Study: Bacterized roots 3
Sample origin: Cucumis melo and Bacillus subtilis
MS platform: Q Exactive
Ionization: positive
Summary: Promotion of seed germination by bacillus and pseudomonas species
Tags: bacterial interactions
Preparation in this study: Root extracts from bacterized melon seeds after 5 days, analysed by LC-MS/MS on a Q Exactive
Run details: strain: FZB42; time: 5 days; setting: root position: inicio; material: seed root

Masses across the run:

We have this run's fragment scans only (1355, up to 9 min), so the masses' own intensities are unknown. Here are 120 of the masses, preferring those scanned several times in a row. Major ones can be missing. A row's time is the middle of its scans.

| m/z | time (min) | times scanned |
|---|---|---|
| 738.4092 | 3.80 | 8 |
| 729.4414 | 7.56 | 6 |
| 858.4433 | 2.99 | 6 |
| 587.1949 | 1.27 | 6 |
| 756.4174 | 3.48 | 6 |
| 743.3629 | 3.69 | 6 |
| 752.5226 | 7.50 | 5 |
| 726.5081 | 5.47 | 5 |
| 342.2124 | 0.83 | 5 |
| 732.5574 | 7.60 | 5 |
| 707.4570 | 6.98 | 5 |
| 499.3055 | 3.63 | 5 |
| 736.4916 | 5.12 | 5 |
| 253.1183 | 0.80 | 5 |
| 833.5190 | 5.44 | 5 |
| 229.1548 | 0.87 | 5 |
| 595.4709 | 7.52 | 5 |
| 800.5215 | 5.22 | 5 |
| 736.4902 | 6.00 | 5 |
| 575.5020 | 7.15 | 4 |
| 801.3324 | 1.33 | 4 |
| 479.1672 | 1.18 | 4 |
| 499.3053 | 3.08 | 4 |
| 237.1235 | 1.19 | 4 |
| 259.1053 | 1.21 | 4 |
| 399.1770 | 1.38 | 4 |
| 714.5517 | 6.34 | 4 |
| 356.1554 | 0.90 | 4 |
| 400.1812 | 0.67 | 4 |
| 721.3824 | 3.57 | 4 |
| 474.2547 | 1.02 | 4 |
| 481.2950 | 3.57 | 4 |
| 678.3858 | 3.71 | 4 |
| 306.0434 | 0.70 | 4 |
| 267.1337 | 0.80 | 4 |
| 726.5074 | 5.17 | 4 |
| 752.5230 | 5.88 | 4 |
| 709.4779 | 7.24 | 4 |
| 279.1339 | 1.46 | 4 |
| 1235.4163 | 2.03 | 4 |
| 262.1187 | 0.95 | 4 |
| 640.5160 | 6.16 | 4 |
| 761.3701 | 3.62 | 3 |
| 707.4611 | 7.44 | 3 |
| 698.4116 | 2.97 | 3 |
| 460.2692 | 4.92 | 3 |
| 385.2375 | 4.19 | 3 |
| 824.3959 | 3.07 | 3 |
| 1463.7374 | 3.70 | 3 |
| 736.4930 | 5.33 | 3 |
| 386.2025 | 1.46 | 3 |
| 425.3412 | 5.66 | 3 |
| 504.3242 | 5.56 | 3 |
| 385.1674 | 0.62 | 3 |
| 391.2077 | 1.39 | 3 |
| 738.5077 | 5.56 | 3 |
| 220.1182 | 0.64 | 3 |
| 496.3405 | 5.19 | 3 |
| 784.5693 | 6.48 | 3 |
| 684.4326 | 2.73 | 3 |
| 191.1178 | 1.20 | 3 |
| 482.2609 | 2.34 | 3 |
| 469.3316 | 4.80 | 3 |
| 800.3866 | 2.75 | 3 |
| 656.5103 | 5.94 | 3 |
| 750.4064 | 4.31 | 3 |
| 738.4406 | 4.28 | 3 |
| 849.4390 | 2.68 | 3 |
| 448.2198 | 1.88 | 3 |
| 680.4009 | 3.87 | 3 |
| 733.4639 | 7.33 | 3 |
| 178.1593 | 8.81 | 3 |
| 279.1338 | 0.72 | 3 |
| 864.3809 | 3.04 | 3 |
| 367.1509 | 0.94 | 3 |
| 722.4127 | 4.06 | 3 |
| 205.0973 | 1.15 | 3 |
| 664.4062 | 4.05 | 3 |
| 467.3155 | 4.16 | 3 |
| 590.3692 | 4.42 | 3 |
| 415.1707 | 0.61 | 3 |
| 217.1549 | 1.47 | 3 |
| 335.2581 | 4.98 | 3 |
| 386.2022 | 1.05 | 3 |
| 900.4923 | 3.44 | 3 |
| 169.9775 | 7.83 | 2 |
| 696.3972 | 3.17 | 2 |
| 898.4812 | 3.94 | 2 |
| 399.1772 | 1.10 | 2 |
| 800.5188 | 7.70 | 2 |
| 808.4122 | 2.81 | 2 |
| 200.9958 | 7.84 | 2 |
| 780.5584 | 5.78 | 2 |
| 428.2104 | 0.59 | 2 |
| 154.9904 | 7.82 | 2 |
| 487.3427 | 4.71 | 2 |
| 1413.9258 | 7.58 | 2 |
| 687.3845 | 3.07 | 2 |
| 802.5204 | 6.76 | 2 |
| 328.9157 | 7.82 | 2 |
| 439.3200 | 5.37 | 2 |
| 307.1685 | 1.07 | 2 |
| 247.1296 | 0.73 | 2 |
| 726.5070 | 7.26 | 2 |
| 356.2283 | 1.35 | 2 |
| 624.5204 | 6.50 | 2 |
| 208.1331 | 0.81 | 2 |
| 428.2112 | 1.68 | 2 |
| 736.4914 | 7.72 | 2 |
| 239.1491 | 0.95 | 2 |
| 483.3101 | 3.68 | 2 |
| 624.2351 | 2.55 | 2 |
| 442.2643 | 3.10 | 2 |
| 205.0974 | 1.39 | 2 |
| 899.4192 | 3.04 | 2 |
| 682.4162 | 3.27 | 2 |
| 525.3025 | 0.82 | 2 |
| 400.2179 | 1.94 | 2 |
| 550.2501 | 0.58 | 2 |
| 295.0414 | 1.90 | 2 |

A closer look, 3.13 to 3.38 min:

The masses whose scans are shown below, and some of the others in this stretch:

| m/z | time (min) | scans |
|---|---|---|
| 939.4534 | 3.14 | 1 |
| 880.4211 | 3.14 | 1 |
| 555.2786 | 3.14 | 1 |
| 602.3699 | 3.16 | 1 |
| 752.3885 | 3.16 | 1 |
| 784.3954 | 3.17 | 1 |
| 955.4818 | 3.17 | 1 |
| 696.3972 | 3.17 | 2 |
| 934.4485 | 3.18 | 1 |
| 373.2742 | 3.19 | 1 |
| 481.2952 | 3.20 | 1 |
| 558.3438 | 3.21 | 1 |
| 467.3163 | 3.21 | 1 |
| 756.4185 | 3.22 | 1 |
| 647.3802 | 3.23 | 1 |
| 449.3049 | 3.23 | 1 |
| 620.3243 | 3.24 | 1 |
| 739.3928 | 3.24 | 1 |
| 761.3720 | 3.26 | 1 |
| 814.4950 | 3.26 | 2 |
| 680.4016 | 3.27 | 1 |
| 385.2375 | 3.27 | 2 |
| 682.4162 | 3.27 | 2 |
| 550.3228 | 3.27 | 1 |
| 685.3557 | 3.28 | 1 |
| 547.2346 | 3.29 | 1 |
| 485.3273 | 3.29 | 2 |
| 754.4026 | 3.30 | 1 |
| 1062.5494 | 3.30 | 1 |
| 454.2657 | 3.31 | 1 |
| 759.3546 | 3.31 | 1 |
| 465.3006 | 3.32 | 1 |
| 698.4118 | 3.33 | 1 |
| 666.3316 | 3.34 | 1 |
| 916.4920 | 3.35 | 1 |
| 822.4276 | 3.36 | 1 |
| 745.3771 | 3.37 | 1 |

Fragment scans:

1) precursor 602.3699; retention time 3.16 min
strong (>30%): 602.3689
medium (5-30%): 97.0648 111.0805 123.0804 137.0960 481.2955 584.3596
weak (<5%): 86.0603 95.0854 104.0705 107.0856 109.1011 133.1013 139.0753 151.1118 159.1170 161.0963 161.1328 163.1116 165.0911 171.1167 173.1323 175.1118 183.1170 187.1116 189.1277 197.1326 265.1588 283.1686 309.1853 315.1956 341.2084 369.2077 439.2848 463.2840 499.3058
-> Composition C34H52NO8+; not identified further.
Peaks:
- 86.0603 = C4H8NO+
- 95.0854 = C7H11+
- 97.0648 = C6H9O+
- 104.0705 = C4H10NO2+
- 107.0856 = C8H11+
- 109.1011 = C8H13+
- 111.0805 = C7H11O+
- 123.0804 = C8H11O+
- 133.1013 = C10H13+
- 137.0960 = C9H13O+
- 139.0753 = C8H11O2+
- 151.1118 = C10H15O+
- 159.1170 = C12H15+
- 161.0963 = C11H13O+
- 161.1328 = C12H17+
- 163.1116 = C11H15O+
- 165.0911 = C10H13O2+
- 171.1167 = C13H15+
- 173.1323 = C13H17+
- 175.1118 = C12H15O+
- 183.1170 = C14H15+
- 187.1116 = C13H15O+
- 189.1277 = C13H17O+
- 197.1326 = C15H17+
- 265.1588 = C19H21O+
- 283.1686 = C19H23O2+
- 309.1853 = C21H25O2+
- 315.1956 = C20H27O3+
- 369.2077 = C23H29O4+
- 439.2848 = C28H39O4+
- 481.2955 = C30H41O5+
- 499.3058 = C30H43O6+
- 584.3596 = C34H50NO7+ loss of H2O
- 602.3689 = C34H52NO8+ precursor

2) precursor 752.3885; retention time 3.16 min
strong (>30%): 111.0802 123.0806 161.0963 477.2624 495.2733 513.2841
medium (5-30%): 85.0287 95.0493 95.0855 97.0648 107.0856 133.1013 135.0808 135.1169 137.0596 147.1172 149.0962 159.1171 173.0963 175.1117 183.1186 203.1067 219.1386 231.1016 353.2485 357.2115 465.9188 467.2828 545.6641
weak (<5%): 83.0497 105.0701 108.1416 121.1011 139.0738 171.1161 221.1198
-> Likely formula C38H54O14 ([M+NH4]+, ion C38H58NO14+). Class: Steroids and steroid derivatives.
Peaks:
- 83.0497 = C5H7O+
- 85.0287 = C4H5O2+
- 95.0493 = C6H7O+
- 95.0855 = C7H11+
- 97.0648 = C6H9O+
- 105.0701 = C8H9+
- 107.0856 = C8H11+
- 111.0802 = C7H11O+
- 121.1011 = C9H13+
- 123.0806 = C8H11O+
- 133.1013 = C10H13+
- 135.0808 = C9H11O+
- 135.1169 = C10H15+
- 137.0596 = C8H9O2+
- 147.1172 = C11H15+
- 149.0962 = C10H13O+
- 159.1171 = C12H15+
- 161.0963 = C11H13O+
- 171.1161 = C13H15+
- 173.0963 = C12H13O+
- 175.1117 = C12H15O+
- 203.1067 = C13H15O2+
- 219.1386 = C14H19O2+
- 231.1016 = C14H15O3+
- 353.2485 = C24H33O2+
- 357.2115 = C15H33O9+
- 467.2828 = C22H43O10+
- 495.2733 = C30H39O6+
- 513.2841 = C30H41O7+

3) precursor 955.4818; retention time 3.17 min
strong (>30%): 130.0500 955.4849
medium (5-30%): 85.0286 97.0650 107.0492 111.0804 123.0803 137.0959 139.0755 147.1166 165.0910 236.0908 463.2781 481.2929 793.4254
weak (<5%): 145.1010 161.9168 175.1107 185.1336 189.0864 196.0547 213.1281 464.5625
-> Small ions: 147.1166 C11H15+, 130.0500 C5H8NO3+, 111.0804 C7H11O+, 107.0492 C7H7O+, 97.0650 C6H9O+, 85.0286 C4H5O2+.

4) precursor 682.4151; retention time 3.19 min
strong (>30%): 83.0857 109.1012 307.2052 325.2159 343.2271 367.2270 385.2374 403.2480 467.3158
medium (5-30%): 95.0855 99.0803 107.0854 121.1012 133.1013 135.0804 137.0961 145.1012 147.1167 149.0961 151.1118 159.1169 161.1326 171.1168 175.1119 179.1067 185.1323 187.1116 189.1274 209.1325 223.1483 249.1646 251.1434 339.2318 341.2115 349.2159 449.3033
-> Likely formula C36H56O11 ([M+NH4]+, ion C36H60NO11+). Class: Steroids and steroid derivatives.
Peaks:
- 83.0857 = C6H11+
- 95.0855 = C7H11+
- 99.0803 = C6H11O+
- 107.0854 = C8H11+
- 109.1012 = C8H13+
- 121.1012 = C9H13+
- 133.1013 = C10H13+
- 135.0804 = C9H11O+
- 137.0961 = C9H13O+
- 145.1012 = C11H13+
- 147.1167 = C11H15+
- 149.0961 = C10H13O+
- 151.1118 = C10H15O+
- 159.1169 = C12H15+
- 161.1326 = C12H17+
- 171.1168 = C13H15+
- 175.1119 = C12H15O+
- 179.1067 = C11H15O2+
- 185.1323 = C14H17+
- 187.1116 = C13H15O+
- 189.1274 = C13H17O+
- 209.1325 = C16H17+
- 223.1483 = C17H19+
- 249.1646 = C19H21+
- 251.1434 = C18H19O+
- 307.2052 = C22H27O+
- 325.2159 = C22H29O2+
- 339.2318 = C23H31O2+
- 341.2115 = C22H29O3+
- 343.2271 = C22H31O3+
- 349.2159 = C24H29O2+
- 367.2270 = C24H31O3+
- 385.2374 = C24H33O4+
- 403.2480 = C24H35O5+

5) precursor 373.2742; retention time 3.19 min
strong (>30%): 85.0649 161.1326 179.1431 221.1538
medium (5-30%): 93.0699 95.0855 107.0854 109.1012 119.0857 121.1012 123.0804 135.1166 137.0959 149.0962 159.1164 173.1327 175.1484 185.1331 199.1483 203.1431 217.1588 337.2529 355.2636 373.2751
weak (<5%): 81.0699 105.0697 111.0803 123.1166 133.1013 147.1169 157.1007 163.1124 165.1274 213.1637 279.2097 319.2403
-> Composition C24H37O3+; not identified further. Class: Steroids and steroid derivatives.
Peaks:
- 85.0649 = C5H9O+
- 93.0699 = C7H9+
- 95.0855 = C7H11+
- 107.0854 = C8H11+
- 109.1012 = C8H13+
- 119.0857 = C9H11+
- 121.1012 = C9H13+
- 123.0804 = C8H11O+
- 135.1166 = C10H15+
- 137.0959 = C9H13O+
- 149.0962 = C10H13O+
- 159.1164 = C12H15+
- 161.1326 = C12H17+
- 173.1327 = C13H17+
- 175.1484 = C13H19+
- 179.1431 = C12H19O+
- 185.1331 = C14H17+
- 199.1483 = C15H19+
- 203.1431 = C14H19O+
- 217.1588 = C15H21O+
- 221.1538 = C14H21O2+
- 337.2529 = C24H33O+ loss of 2 H2O
- 355.2636 = C24H35O2+ loss of H2O
- 373.2751 = C24H37O3+ precursor

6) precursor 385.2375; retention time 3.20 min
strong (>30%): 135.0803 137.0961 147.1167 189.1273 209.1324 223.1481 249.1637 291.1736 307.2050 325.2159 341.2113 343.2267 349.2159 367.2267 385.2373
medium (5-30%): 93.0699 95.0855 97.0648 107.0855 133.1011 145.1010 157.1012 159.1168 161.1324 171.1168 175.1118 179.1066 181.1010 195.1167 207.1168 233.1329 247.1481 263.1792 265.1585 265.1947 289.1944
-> Composition C24H33O4+; not identified further. Class: Steroids and steroid derivatives. May be an in-source fragment.
Peaks:
- 93.0699 = C7H9+
- 95.0855 = C7H11+
- 97.0648 = C6H9O+
- 107.0855 = C8H11+
- 133.1011 = C10H13+
- 135.0803 = C9H11O+
- 137.0961 = C9H13O+
- 145.1010 = C11H13+
- 147.1167 = C11H15+
- 157.1012 = C12H13+
- 159.1168 = C12H15+
- 161.1324 = C12H17+
- 171.1168 = C13H15+
- 175.1118 = C12H15O+
- 179.1066 = C11H15O2+
- 181.1010 = C14H13+
- 189.1273 = C13H17O+
- 195.1167 = C15H15+
- 207.1168 = C16H15+
- 209.1324 = C16H17+
- 223.1481 = C17H19+
- 249.1637 = C19H21+
- 263.1792 = C20H23+
- 265.1585 = C19H21O+
- 265.1947 = C20H25+
- 289.1944 = C22H25+
- 291.1736 = C21H23O+
- 307.2050 = C22H27O+ loss of C2H6O3
- 325.2159 = C22H29O2+ loss of C2H4O2
- 341.2113 = C22H29O3+ loss of C2H4O
- 343.2267 = C22H31O3+ loss of C2H2O
- 349.2159 = C24H29O2+ loss of 2 H2O
- 367.2267 = C24H31O3+ loss of H2O
- 385.2373 = C24H33O4+ precursor

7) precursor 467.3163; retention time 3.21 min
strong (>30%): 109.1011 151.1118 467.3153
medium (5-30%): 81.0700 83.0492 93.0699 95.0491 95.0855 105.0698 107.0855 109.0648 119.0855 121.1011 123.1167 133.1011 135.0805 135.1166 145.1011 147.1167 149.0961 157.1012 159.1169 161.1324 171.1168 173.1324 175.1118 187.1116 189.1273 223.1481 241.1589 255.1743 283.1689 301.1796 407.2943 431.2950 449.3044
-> Composition C30H43O4+; not identified further. May be an in-source fragment.
Peaks:
- 81.0700 = C6H9+
- 83.0492 = C5H7O+
- 93.0699 = C7H9+
- 95.0491 = C6H7O+
- 95.0855 = C7H11+
- 105.0698 = C8H9+
- 107.0855 = C8H11+
- 109.0648 = C7H9O+
- 109.1011 = C8H13+
- 119.0855 = C9H11+
- 121.1011 = C9H13+
- 123.1167 = C9H15+
- 133.1011 = C10H13+
- 135.0805 = C9H11O+
- 135.1166 = C10H15+
- 145.1011 = C11H13+
- 147.1167 = C11H15+
- 149.0961 = C10H13O+
- 151.1118 = C10H15O+
- 157.1012 = C12H13+
- 159.1169 = C12H15+
- 161.1324 = C12H17+
- 171.1168 = C13H15+
- 173.1324 = C13H17+
- 175.1118 = C12H15O+
- 187.1116 = C13H15O+
- 189.1273 = C13H17O+
- 223.1481 = C17H19+
- 241.1589 = C17H21O+
- 255.1743 = C18H23O+
- 283.1689 = C19H23O2+
- 301.1796 = C19H25O3+
- 407.2943 = C28H39O2+ loss of C2H4O2
- 431.2950 = C30H39O2+ loss of 2 H2O
- 449.3044 = C30H41O3+ loss of H2O
- 467.3153 = C30H43O4+ precursor

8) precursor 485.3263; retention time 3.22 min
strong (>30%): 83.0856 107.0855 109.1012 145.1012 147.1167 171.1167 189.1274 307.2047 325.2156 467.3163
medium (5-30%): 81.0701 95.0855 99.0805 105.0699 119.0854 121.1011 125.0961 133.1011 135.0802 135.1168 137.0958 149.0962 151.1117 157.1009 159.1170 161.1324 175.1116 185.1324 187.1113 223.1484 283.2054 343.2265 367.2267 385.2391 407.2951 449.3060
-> Composition C30H45O5+; not identified further. Class: Steroids and steroid derivatives.
Peaks:
- 81.0701 = C6H9+
- 83.0856 = C6H11+
- 95.0855 = C7H11+
- 99.0805 = C6H11O+
- 105.0699 = C8H9+
- 107.0855 = C8H11+
- 109.1012 = C8H13+
- 119.0854 = C9H11+
- 121.1011 = C9H13+
- 125.0961 = C8H13O+
- 133.1011 = C10H13+
- 135.0802 = C9H11O+
- 135.1168 = C10H15+
- 137.0958 = C9H13O+
- 145.1012 = C11H13+
- 147.1167 = C11H15+
- 149.0962 = C10H13O+
- 151.1117 = C10H15O+
- 157.1009 = C12H13+
- 159.1170 = C12H15+
- 161.1324 = C12H17+
- 171.1167 = C13H15+
- 175.1116 = C12H15O+
- 185.1324 = C14H17+
- 187.1113 = C13H15O+
- 189.1274 = C13H17O+
- 223.1484 = C17H19+
- 283.2054 = C20H27O+
- 307.2047 = C22H27O+
- 325.2156 = C22H29O2+
- 343.2265 = C22H31O3+
- 367.2267 = C24H31O3+
- 385.2391 = C24H33O4+
- 407.2951 = C28H39O2+ loss of C2H6O3
- 449.3060 = C30H41O3+ loss of 2 H2O
- 467.3163 = C30H43O4+ loss of H2O

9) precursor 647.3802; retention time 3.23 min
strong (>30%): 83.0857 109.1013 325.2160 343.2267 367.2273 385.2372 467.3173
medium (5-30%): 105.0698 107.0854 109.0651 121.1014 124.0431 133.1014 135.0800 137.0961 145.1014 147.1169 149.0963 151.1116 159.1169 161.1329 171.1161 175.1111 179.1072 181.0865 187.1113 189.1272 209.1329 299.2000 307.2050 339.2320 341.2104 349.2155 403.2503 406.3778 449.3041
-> Elutes with scan 4, and together they fit one molecule, C36H56O11, as [M+NH4]+ there and [M+H-H2O]+ here. The ion is then C36H55O10+.
Peaks:
- 83.0857 = C6H11+
- 105.0698 = C8H9+
- 107.0854 = C8H11+
- 109.0651 = C7H9O+
- 109.1013 = C8H13+
- 121.1014 = C9H13+
- 133.1014 = C10H13+
- 135.0800 = C9H11O+
- 137.0961 = C9H13O+
- 145.1014 = C11H13+
- 147.1169 = C11H15+
- 149.0963 = C10H13O+
- 151.1116 = C10H15O+
- 159.1169 = C12H15+
- 161.1329 = C12H17+
- 171.1161 = C13H15+
- 175.1111 = C12H15O+
- 179.1072 = C11H15O2+
- 181.0865 = C10H13O3+
- 187.1113 = C13H15O+
- 189.1272 = C13H17O+
- 209.1329 = C16H17+
- 299.2000 = C20H27O2+
- 307.2050 = C22H27O+
- 325.2160 = C22H29O2+
- 339.2320 = C23H31O2+
- 341.2104 = C22H29O3+
- 343.2267 = C22H31O3+
- 349.2155 = C24H29O2+
- 367.2273 = C24H31O3+
- 385.2372 = C24H33O4+
- 449.3041 = C30H41O3+
- 467.3173 = C30H43O4+

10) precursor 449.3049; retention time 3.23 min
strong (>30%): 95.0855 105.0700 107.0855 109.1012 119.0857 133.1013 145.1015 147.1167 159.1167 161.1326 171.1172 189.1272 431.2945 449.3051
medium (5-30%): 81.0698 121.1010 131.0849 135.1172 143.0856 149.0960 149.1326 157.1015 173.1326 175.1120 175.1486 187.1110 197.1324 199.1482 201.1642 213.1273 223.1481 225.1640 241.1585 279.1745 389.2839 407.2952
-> Composition C30H41O3+; not identified further.
Peaks:
- 81.0698 = C6H9+
- 95.0855 = C7H11+
- 105.0700 = C8H9+
- 107.0855 = C8H11+
- 109.1012 = C8H13+
- 119.0857 = C9H11+
- 121.1010 = C9H13+
- 131.0849 = C10H11+
- 133.1013 = C10H13+
- 135.1172 = C10H15+
- 143.0856 = C11H11+
- 145.1015 = C11H13+
- 147.1167 = C11H15+
- 149.0960 = C10H13O+
- 149.1326 = C11H17+
- 157.1015 = C12H13+
- 159.1167 = C12H15+
- 161.1326 = C12H17+
- 171.1172 = C13H15+
- 173.1326 = C13H17+
- 175.1120 = C12H15O+
- 175.1486 = C13H19+
- 187.1110 = C13H15O+
- 189.1272 = C13H17O+
- 197.1324 = C15H17+
- 199.1482 = C15H19+
- 201.1642 = C15H21+
- 213.1273 = C15H17O+
- 223.1481 = C17H19+
- 225.1640 = C17H21+
- 241.1585 = C17H21O+
- 279.1745 = C20H23O+
- 389.2839 = C28H37O+ loss of C2H4O2
- 407.2952 = C28H39O2+ loss of C2H2O
- 431.2945 = C30H39O2+ loss of H2O
- 449.3051 = C30H41O3+ precursor

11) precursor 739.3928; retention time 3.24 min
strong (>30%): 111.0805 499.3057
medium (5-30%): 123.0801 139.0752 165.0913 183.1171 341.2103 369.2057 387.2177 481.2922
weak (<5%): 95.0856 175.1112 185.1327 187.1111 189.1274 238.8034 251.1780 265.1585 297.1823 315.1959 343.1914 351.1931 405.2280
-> Likely formula C38H58O14 ([M+H]+, ion C38H59O14+). Class: Steroids and steroid derivatives.
Structure candidates for C38H58O14 [M+H]+, most likely first:
- CC(=O)OC(C)(C)C=CC(=O)C(C)(O)C1C(O)CC2(C)C3C(O)C=C4C(CC(OC5OC(CO)C(O)C(O)C5O)C(O)C4(C)C)C3(C)C(=O)CC12C (in silico): 15%
- not listed: 85%
Peaks:
- 95.0856 = C7H11+
- 111.0805 = C7H11O+
- 123.0801 = C8H11O+
- 139.0752 = C8H11O2+
- 165.0913 = C10H13O2+
- 183.1171 = C14H15+
- 187.1111 = C13H15O+
- 189.1274 = C13H17O+
- 315.1959 = C20H27O3+
- 341.2103 = C22H29O3+
- 369.2057 = C23H29O4+
- 387.2177 = C23H31O5+
- 405.2280 = C23H33O6+
- 499.3057 = C30H43O6+

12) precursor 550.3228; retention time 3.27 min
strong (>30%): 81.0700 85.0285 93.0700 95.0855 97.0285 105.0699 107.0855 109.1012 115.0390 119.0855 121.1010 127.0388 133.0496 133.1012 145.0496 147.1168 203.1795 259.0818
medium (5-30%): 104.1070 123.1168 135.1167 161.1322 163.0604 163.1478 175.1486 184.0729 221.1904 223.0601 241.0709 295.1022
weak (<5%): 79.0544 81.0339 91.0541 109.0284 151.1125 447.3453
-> Composition C26H48NO11+; not identified further. Class: Prenol lipids.
Peaks:
- 79.0544 = C6H7+
- 81.0339 = C5H5O+
- 81.0700 = C6H9+
- 85.0285 = C4H5O2+
- 91.0541 = C7H7+
- 93.0700 = C7H9+
- 95.0855 = C7H11+
- 97.0285 = C5H5O2+
- 105.0699 = C8H9+
- 107.0855 = C8H11+
- 109.0284 = C6H5O2+
- 109.1012 = C8H13+
- 115.0390 = C5H7O3+
- 119.0855 = C9H11+
- 121.1010 = C9H13+
- 123.1168 = C9H15+
- 127.0388 = C6H7O3+
- 133.0496 = C5H9O4+
- 133.1012 = C10H13+
- 135.1167 = C10H15+
- 145.0496 = C6H9O4+
- 147.1168 = C11H15+
- 151.1125 = C10H15O+
- 161.1322 = C12H17+
- 163.0604 = C6H11O5+
- 163.1478 = C12H19+
- 175.1486 = C13H19+
- 203.1795 = C15H23+
- 221.1904 = C15H25O+
- 223.0601 = C11H11O5+
- 241.0709 = C11H13O6+
- 259.0818 = C11H15O7+
- 295.1022 = C11H19O9+

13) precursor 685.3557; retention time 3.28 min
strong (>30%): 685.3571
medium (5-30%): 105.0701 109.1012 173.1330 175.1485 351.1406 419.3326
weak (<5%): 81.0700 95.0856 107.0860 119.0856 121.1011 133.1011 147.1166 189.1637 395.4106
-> Likely formula C36H54O11 ([M+Na]+, ion C36H54NaO11+). Class: Steroids and steroid derivatives.
Structure candidates for C36H54O11 [M+Na]+, most likely first:
- C=C(C)CCC(=O)C(C)(O)C1C(O)CC2(C)C3CC=C4C(CC(OC5OC(CO)C(O)C(O)C5O)C(=O)C4(C)C)C3(C)C(=O)CC12C (in silico): 7%
- PicfeltarraeninX, CC(C)C1=CC(=O)C(C)(C2C(O)CC3(C)C4CC=C5C(CC(OC6OC(CO)C(O)C(O)C6O)C(O)C5(C)C)C4(C)C(=O)CC23C)O1: 4%
- not listed: 89%
Peaks:
- 81.0700 = C6H9+
- 95.0856 = C7H11+
- 105.0701 = C8H9+
- 107.0860 = C8H11+
- 109.1012 = C8H13+
- 119.0856 = C9H11+
- 121.1011 = C9H13+
- 133.1011 = C10H13+
- 147.1166 = C11H15+
- 173.1330 = C13H17+
- 175.1485 = C13H19+
- 189.1637 = C14H21+
- 351.1406 = C16H24NaO7+
- 419.3326 = C30H43O+
- 685.3571 = C36H54NaO11+ precursor

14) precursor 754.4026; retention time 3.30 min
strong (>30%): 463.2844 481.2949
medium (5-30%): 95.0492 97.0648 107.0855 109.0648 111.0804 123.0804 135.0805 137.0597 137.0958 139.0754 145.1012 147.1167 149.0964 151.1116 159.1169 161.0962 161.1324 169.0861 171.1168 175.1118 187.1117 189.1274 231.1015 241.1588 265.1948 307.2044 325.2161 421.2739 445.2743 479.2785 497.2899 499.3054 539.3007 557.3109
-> Likely formula C38H56O14 ([M+NH4]+, ion C38H60NO14+). Class: Steroids and steroid derivatives.
Peaks:
- 95.0492 = C6H7O+
- 97.0648 = C6H9O+
- 107.0855 = C8H11+
- 109.0648 = C7H9O+
- 111.0804 = C7H11O+
- 123.0804 = C8H11O+
- 135.0805 = C9H11O+
- 137.0597 = C8H9O2+
- 137.0958 = C9H13O+
- 139.0754 = C8H11O2+
- 145.1012 = C11H13+
- 147.1167 = C11H15+
- 149.0964 = C10H13O+
- 151.1116 = C10H15O+
- 159.1169 = C12H15+
- 161.0962 = C11H13O+
- 161.1324 = C12H17+
- 169.0861 = C9H13O3+
- 171.1168 = C13H15+
- 175.1118 = C12H15O+
- 187.1117 = C13H15O+
- 189.1274 = C13H17O+
- 231.1015 = C14H15O3+
- 241.1588 = C17H21O+
- 265.1948 = C20H25+
- 307.2044 = C22H27O+
- 325.2161 = C22H29O2+
- 421.2739 = C28H37O3+
- 481.2949 = C30H41O5+
- 497.2899 = C30H41O6+
- 499.3054 = C30H43O6+
- 557.3109 = C32H45O8+

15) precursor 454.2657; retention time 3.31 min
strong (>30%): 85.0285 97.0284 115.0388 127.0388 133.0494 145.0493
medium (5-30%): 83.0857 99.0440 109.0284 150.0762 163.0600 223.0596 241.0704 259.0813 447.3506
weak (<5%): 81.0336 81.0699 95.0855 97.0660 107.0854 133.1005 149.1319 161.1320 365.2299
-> Likely formula C20H36O10 ([M+NH4]+, ion C20H40NO10+).
Peaks:
- 81.0336 = C5H5O+
- 81.0699 = C6H9+
- 83.0857 = C6H11+
- 85.0285 = C4H5O2+
- 95.0855 = C7H11+
- 97.0284 = C5H5O2+
- 99.0440 = C5H7O2+
- 107.0854 = C8H11+
- 109.0284 = C6H5O2+
- 115.0388 = C5H7O3+
- 127.0388 = C6H7O3+
- 133.0494 = C5H9O4+
- 145.0493 = C6H9O4+
- 150.0762 = C5H12NO4+
- 163.0600 = C6H11O5+
- 223.0596 = C11H11O5+
- 241.0704 = C11H13O6+

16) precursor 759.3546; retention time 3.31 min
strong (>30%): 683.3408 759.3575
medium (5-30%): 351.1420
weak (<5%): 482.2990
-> Likely formula C38H56O14 ([M+Na]+, ion C38H56NaO14+). Class: Steroids and steroid derivatives.
Structure candidates for C38H56O14 [M+Na]+, most likely first:
- CC(=O)OC(C)(C)C=CC(=O)C(C)(O)C1C(O)CC2(C)C3CC=C4C(CC(OC5OC(CO)C(O)C(O)C5O)C(=O)C4(C)C)C3(CO)C(=O)CC12C: 6%
- CC(C)(C=CC(=O)C(C)(O)C1C(O)CC2(C)C3CC=C4C(CC(OC5OC(CO)C(O)C(O)C5O)C(=O)C4(C)C)C3(C)C(=O)CC12C)OC(=O)CO (in silico): 4%
- not listed: 90%

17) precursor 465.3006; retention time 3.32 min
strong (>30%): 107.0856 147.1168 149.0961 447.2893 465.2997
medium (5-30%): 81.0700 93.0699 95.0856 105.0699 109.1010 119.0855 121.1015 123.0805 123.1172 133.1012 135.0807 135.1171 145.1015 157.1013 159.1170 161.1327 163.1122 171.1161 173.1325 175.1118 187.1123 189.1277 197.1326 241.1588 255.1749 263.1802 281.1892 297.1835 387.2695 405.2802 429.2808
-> Composition C30H41O4+; not identified further.
Peaks:
- 81.0700 = C6H9+
- 93.0699 = C7H9+
- 95.0856 = C7H11+
- 105.0699 = C8H9+
- 107.0856 = C8H11+
- 109.1010 = C8H13+
- 119.0855 = C9H11+
- 121.1015 = C9H13+
- 123.0805 = C8H11O+
- 123.1172 = C9H15+
- 133.1012 = C10H13+
- 135.0807 = C9H11O+
- 135.1171 = C10H15+
- 145.1015 = C11H13+
- 147.1168 = C11H15+
- 149.0961 = C10H13O+
- 157.1013 = C12H13+
- 159.1170 = C12H15+
- 161.1327 = C12H17+
- 163.1122 = C11H15O+
- 171.1161 = C13H15+
- 173.1325 = C13H17+
- 175.1118 = C12H15O+
- 187.1123 = C13H15O+
- 189.1277 = C13H17O+
- 197.1326 = C15H17+
- 241.1588 = C17H21O+
- 255.1749 = C18H23O+
- 263.1802 = C20H23+
- 281.1892 = C20H25O+
- 297.1835 = C20H25O2+
- 387.2695 = C28H35O+ loss of C2H6O3
- 405.2802 = C28H37O2+ loss of C2H4O2
- 429.2808 = C30H37O2+ loss of 2 H2O
- 447.2893 = C30H39O3+ loss of H2O
- 465.2997 = C30H41O4+ precursor

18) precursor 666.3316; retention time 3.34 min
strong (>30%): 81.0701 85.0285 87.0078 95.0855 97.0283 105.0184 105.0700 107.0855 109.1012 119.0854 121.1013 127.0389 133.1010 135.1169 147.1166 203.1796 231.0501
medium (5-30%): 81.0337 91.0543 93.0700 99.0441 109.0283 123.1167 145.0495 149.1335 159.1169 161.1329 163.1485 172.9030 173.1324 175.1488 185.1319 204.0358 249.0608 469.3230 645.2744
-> Likely formula C30H48O15 ([M+NH4]+, ion C30H52NO15+).
Peaks:
- 81.0337 = C5H5O+
- 81.0701 = C6H9+
- 85.0285 = C4H5O2+
- 87.0078 = C3H3O3+
- 91.0543 = C7H7+
- 93.0700 = C7H9+
- 95.0855 = C7H11+
- 97.0283 = C5H5O2+
- 99.0441 = C5H7O2+
- 105.0184 = C3H5O4+
- 105.0700 = C8H9+
- 107.0855 = C8H11+
- 109.0283 = C6H5O2+
- 109.1012 = C8H13+
- 119.0854 = C9H11+
- 121.1013 = C9H13+
- 123.1167 = C9H15+
- 127.0389 = C6H7O3+
- 133.1010 = C10H13+
- 135.1169 = C10H15+
- 145.0495 = C6H9O4+
- 147.1166 = C11H15+
- 159.1169 = C12H15+
- 161.1329 = C12H17+
- 163.1485 = C12H19+
- 173.1324 = C13H17+
- 175.1488 = C13H19+
- 185.1319 = C14H17+
- 203.1796 = C15H23+
- 204.0358 = C3H10NO9+
- 231.0501 = C9H11O7+
- 249.0608 = C9H13O8+

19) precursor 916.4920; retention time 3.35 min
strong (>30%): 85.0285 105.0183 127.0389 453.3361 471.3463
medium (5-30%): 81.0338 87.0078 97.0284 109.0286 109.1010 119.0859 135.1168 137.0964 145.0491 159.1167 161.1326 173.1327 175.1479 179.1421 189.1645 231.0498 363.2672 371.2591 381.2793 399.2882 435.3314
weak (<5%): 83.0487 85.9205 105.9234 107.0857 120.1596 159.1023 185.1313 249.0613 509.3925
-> Likely formula C45H70O18 ([M+NH4]+, ion C45H74NO18+).
Peaks:
- 81.0338 = C5H5O+
- 85.0285 = C4H5O2+
- 87.0078 = C3H3O3+
- 97.0284 = C5H5O2+
- 105.0183 = C3H5O4+
- 107.0857 = C8H11+
- 109.0286 = C6H5O2+
- 109.1010 = C8H13+
- 119.0859 = C9H11+
- 127.0389 = C6H7O3+
- 135.1168 = C10H15+
- 137.0964 = C9H13O+
- 145.0491 = C6H9O4+
- 159.1023 = C8H15O3+
- 159.1167 = C12H15+
- 161.1326 = C12H17+
- 173.1327 = C13H17+
- 175.1479 = C13H19+
- 179.1421 = C12H19O+
- 189.1645 = C14H21+
- 231.0498 = C9H11O7+
- 249.0613 = C9H13O8+
- 363.2672 = C26H35O+
- 371.2591 = C24H35O3+
- 381.2793 = C26H37O2+
- 399.2882 = C26H39O3+
- 435.3314 = C23H47O7+
- 453.3361 = C30H45O3+
- 471.3463 = C30H47O4+

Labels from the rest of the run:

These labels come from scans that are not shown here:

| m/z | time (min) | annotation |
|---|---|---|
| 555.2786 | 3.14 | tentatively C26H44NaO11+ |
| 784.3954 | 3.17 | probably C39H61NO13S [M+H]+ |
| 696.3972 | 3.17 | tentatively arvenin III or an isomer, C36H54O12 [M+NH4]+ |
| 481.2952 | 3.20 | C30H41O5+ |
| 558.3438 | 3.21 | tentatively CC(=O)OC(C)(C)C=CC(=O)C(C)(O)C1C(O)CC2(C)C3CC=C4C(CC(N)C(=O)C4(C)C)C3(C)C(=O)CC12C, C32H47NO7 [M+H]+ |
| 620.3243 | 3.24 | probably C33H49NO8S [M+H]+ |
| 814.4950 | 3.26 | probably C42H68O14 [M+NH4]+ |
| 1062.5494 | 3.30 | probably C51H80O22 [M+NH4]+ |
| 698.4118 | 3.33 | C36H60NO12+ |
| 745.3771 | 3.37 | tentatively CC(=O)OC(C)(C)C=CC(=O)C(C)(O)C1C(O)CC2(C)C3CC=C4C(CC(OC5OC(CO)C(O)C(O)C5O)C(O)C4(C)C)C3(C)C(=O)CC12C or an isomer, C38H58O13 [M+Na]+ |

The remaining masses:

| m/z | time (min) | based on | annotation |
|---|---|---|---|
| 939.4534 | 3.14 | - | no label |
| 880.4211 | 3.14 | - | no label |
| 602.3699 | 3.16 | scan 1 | C34H52NO8+ |
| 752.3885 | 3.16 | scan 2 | probably C38H54O14 [M+NH4]+ |
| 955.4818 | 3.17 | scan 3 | no label |
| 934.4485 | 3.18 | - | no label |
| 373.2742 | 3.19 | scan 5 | C24H37O3+ |
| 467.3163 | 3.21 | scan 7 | C30H43O4+ |
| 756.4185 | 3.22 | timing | probably [M+NH4]+ of the molecule that gives 739.3928 (C38H58O14) |
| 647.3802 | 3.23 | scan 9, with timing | probably [M+H-H2O]+ of the molecule that gives 682.4162 (C36H56O11) |
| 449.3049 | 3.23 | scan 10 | C30H41O3+ |
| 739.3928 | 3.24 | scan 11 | probably C38H58O14 [M+H]+ |
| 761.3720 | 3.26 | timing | probably [M+Na]+ of the molecule that gives 739.3928 (C38H58O14) |
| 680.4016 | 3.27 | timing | probably [M+NH4]+ of the molecule that gives 685.3557 (C36H54O11) |
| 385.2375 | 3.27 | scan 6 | C24H33O4+ |
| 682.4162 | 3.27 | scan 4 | probably C36H56O11 [M+NH4]+ |
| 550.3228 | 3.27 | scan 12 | C26H48NO11+ |
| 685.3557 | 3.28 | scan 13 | probably C36H54O11 [M+Na]+ |
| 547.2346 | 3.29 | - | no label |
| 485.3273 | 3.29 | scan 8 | C30H45O5+ |
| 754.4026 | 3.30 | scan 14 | probably C38H56O14 [M+NH4]+ |
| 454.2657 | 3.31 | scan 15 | probably C20H36O10 [M+NH4]+ |
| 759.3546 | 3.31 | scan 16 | probably C38H56O14 [M+Na]+ |
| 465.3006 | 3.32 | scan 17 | C30H41O4+ |
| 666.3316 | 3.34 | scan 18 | probably C30H48O15 [M+NH4]+ |
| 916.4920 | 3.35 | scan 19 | probably C45H70O18 [M+NH4]+ |
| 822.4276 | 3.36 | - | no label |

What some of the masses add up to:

- At 3.24 min, 3 masses probably come from one molecule, C38H58O14: 739.3928 [M+H]+, 761.3720 [M+Na]+ and 756.4185 [M+NH4]+.
- At 3.27 min, 2 masses probably come from one molecule, C36H56O11: 682.4162 [M+NH4]+ and 647.3802 [M+H-H2O]+.
- At 3.28 min, 2 masses probably come from one molecule, C36H54O11: 685.3557 [M+Na]+ and 680.4016 [M+NH4]+.